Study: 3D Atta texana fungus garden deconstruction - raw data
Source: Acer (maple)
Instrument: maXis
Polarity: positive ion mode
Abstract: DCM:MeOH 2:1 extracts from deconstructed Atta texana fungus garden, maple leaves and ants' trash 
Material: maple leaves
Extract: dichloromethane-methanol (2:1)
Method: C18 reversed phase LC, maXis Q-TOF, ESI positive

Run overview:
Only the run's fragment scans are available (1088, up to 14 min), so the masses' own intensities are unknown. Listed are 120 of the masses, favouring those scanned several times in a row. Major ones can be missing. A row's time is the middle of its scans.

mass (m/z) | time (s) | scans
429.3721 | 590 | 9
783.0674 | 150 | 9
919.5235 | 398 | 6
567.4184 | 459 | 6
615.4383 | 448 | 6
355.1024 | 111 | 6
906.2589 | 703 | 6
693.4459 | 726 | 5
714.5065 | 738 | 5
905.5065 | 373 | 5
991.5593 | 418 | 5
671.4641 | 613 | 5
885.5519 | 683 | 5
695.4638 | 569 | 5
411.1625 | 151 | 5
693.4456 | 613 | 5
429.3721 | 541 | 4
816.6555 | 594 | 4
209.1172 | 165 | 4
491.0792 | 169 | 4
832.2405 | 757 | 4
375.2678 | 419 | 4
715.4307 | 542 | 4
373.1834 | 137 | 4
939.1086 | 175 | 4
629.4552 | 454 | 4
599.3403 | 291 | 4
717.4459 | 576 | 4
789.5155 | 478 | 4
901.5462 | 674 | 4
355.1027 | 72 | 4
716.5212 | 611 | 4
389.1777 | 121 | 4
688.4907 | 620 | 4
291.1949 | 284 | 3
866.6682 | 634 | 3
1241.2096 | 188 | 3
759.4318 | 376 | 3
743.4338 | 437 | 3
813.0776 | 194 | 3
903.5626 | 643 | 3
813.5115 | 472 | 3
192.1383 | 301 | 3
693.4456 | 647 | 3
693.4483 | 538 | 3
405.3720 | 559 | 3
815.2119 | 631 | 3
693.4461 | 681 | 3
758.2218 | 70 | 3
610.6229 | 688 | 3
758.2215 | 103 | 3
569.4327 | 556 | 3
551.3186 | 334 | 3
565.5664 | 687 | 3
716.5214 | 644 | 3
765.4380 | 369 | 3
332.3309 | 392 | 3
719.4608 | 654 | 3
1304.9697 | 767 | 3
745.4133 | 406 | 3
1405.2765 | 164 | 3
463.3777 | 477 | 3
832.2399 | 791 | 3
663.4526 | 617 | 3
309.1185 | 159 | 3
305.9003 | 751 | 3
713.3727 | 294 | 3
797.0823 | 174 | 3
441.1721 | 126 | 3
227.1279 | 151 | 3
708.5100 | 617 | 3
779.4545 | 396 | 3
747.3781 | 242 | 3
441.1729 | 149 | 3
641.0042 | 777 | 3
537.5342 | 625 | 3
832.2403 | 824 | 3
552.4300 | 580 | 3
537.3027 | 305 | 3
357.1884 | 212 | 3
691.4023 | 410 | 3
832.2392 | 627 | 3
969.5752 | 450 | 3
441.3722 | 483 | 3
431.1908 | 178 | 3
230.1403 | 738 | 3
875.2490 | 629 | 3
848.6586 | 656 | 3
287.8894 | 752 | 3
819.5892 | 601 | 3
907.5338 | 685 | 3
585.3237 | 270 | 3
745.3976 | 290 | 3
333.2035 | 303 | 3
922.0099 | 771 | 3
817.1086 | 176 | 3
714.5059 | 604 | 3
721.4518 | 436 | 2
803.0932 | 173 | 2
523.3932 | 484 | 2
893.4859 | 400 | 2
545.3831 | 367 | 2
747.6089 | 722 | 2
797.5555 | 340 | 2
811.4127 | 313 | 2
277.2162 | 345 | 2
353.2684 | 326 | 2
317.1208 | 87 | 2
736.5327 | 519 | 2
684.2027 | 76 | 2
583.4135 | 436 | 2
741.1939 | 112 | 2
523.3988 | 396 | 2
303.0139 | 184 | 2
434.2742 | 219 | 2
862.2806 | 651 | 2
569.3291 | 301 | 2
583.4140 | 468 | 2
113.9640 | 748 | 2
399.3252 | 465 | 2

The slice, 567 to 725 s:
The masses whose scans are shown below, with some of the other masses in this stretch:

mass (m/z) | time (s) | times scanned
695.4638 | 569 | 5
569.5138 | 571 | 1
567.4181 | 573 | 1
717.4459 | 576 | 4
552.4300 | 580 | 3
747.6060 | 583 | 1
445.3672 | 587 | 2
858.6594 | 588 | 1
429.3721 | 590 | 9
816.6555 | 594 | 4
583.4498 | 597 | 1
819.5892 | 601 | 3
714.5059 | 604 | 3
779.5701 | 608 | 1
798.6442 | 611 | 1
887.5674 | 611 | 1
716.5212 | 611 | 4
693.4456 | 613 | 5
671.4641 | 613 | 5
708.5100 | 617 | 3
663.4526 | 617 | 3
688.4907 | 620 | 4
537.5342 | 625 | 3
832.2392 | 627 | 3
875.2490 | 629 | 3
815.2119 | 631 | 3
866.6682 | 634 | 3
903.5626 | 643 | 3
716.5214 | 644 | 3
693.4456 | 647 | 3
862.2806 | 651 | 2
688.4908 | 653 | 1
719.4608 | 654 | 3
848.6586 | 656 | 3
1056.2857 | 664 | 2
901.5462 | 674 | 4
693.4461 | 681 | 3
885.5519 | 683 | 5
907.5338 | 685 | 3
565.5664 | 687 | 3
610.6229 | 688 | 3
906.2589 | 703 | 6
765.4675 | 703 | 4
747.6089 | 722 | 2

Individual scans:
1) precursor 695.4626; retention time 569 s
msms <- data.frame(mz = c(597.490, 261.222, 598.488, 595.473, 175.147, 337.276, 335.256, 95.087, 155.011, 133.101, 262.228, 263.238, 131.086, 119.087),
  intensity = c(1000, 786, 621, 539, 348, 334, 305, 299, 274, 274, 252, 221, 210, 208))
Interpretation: Ion C39H68O8P+, likely [M+H]+ of C39H67O8P; structure open.

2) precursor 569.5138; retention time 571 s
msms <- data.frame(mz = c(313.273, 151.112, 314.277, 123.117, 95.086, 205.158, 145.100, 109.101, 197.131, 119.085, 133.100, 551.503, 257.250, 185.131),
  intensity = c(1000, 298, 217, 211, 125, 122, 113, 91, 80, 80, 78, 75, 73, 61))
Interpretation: Ion formula probably C35H69O5+.
Annotated peaks:
95.086 = C7H11+
109.101 = C8H13+
119.085 = C9H11+
123.117 = C9H15+
145.100 = C11H13+
151.112 = C10H15O+
205.158 = C14H21O+
313.273 = C19H37O3+
551.503 = C35H67O4+ loss of H2O

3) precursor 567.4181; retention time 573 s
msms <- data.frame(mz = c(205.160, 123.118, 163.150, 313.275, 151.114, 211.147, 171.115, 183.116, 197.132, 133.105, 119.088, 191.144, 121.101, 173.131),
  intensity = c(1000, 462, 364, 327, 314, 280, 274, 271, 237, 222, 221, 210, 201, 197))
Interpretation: Ion formula probably C40H55O2+.

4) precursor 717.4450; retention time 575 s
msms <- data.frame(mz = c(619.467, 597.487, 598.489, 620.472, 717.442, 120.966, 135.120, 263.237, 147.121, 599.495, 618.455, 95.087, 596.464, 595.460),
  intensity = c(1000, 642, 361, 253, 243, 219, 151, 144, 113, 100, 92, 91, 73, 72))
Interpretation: Ion C39H67NaO8P+, likely [M+Na]+ of C39H67O8P; structure open. (p = 0.93).
Annotated peaks:
263.237 = C18H31O+
597.487 = C37H66NaO4+
619.467 = C39H64NaO4+ loss of H3PO4
717.442 = C39H67NaO8P+ precursor

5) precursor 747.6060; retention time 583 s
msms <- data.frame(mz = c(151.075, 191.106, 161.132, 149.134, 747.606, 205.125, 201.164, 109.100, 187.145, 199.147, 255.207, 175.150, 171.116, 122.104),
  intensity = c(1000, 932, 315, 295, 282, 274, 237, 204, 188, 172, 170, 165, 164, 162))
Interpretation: Ion formula probably C53H79O2+. (p = 0.59). Likely class: Prenol lipids.
Annotated peaks:
151.075 = C9H11O2+
161.132 = C12H17+
171.116 = C13H15+
191.106 = C12H15O2+
201.164 = C15H21+
747.606 = C53H79O2+ precursor

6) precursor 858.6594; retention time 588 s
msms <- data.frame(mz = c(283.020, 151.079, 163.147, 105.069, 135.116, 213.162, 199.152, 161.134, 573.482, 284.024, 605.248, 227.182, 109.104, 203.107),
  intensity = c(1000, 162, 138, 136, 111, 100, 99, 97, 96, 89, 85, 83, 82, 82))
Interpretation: Fragments with one fitting formula: 135.116 C10H15+.

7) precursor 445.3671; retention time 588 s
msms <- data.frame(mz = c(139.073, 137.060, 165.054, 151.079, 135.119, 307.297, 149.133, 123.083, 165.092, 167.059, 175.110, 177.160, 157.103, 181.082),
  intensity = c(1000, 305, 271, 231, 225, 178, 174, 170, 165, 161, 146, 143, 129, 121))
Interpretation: Ion formula C29H49O3+; adduct and structure open. A better scan would help confirm this. Some main peaks are unassigned, so the spectrum may be mixed.

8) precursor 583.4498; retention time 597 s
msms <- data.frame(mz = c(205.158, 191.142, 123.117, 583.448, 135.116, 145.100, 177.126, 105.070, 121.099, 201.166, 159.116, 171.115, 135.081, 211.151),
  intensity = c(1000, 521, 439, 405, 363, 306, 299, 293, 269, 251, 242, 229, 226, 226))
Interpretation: Fragments with one fitting formula: 135.116 C10H15+, 135.081 C9H11O+, 123.117 C9H15+, 105.070 C8H9+.

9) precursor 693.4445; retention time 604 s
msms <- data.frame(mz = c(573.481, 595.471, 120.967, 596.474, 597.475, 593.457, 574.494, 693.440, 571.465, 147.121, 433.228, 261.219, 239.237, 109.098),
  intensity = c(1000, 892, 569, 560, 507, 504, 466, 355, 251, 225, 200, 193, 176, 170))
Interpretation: Likely the lipid PA 34:3 (C37H67O8P, [M+Na]+).

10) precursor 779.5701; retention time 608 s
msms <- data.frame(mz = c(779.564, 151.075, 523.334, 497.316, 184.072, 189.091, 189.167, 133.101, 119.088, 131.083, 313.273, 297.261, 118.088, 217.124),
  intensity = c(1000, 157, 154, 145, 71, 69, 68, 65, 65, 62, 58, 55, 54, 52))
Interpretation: Fragments with one fitting formula: 133.101 C10H13+.

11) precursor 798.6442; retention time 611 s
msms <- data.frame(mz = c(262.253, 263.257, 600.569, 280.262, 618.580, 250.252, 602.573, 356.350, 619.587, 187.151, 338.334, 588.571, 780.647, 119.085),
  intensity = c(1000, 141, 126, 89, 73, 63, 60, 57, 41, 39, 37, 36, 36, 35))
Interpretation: Ion C46H88NO9+, likely [M+H]+ of C46H87NO9; structure open. (p = 0.85). Likely class: Sphingolipids. A better scan would help confirm this.
Annotated peaks:
262.253 = C18H32N+
602.573 = C36H76NO5+
618.580 = C40H76NO3+

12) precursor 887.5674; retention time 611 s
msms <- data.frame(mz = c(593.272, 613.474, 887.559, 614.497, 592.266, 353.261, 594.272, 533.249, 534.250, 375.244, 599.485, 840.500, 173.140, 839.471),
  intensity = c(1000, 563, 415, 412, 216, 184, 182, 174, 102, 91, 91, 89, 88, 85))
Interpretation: Ion formula probably C55H75N4O6+.

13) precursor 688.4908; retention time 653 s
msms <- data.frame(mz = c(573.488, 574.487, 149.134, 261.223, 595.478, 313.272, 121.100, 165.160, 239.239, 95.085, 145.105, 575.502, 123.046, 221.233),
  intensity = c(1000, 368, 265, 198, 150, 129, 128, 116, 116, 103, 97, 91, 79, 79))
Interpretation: Ion formula C37H71NO8P+; adduct and structure open.

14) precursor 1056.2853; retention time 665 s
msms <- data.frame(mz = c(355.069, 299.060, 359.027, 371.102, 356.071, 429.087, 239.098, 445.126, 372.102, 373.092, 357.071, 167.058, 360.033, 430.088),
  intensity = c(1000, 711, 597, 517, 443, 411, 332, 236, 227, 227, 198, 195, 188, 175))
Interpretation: Reads as siloxane background ion. (p = 0.95)

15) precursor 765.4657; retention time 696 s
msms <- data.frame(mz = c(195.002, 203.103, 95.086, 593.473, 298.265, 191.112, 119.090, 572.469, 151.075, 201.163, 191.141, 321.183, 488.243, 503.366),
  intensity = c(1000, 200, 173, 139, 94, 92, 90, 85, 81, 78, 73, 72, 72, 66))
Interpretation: Ion C40H71NaO10P+, likely [M+Na]+ of C40H71O10P; structure open. (p = 0.75).
Annotated peaks:
95.086 = C7H11+
151.075 = C9H11O2+
191.141 = C11H20NaO+
195.002 = C3H9NaO6P+
593.473 = C36H66O4P+

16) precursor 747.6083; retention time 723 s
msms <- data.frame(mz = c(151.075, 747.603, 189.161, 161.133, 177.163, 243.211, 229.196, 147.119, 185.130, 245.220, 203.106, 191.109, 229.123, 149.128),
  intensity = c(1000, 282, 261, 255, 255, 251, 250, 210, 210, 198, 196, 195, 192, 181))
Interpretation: Fragments with one fitting formula: 161.133 C12H17+.

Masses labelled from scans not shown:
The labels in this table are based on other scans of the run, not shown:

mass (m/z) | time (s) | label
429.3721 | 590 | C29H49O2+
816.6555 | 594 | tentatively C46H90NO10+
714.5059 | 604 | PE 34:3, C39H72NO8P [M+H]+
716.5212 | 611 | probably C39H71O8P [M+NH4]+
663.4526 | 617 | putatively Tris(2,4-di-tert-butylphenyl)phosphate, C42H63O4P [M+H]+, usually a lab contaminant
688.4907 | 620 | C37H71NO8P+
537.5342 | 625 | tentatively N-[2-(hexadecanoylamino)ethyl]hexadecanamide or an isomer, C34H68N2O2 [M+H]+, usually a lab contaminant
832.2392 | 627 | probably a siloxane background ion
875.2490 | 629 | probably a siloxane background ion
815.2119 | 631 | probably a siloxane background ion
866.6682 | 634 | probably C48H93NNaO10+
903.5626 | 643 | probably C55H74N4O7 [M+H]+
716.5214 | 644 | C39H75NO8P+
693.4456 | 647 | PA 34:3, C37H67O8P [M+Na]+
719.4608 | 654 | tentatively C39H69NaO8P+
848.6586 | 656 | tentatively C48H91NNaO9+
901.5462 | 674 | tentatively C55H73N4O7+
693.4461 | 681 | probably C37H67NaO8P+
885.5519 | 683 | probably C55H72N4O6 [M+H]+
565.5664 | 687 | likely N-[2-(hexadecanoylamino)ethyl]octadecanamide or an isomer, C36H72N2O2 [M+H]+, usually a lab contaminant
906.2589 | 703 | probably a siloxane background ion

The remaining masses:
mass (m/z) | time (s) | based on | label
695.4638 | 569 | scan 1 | probably C39H67O8P [M+H]+
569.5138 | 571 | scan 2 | tentatively C35H69O5+
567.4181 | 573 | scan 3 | tentatively C40H55O2+
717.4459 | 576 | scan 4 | probably C39H67O8P [M+Na]+
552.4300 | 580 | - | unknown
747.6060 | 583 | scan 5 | tentatively C53H79O2+
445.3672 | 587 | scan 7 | probably C29H49O3+ (the spectrum may be mixed)
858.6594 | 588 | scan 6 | unknown
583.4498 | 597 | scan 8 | unknown
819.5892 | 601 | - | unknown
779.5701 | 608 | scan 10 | unknown
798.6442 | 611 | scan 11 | probably C46H87NO9 [M+H]+
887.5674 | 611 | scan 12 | tentatively C55H75N4O6+
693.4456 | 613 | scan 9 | likely PA 34:3, C37H67O8P [M+Na]+
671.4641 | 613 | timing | probably [M+H]+ of the molecule that gives 693.4456 (likely PA 34:3)
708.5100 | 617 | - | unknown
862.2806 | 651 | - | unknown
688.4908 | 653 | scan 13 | probably C37H71NO8P+
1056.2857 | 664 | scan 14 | probably a siloxane background ion
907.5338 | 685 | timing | probably [M+Na]+ of the molecule that gives 885.5519 (C55H72N4O6)
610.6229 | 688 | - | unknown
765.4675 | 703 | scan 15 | probably C40H71O10P [M+Na]+
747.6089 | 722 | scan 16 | unknown

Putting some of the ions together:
- At 613 s, 2 masses probably come from one molecule, likely PA 34:3 (C37H67O8P): 693.4456 [M+Na]+ and 671.4641 [M+H]+.
- At 683 s, 2 masses probably come from one molecule, C55H72N4O6: 885.5519 [M+H]+ and 907.5338 [M+Na]+.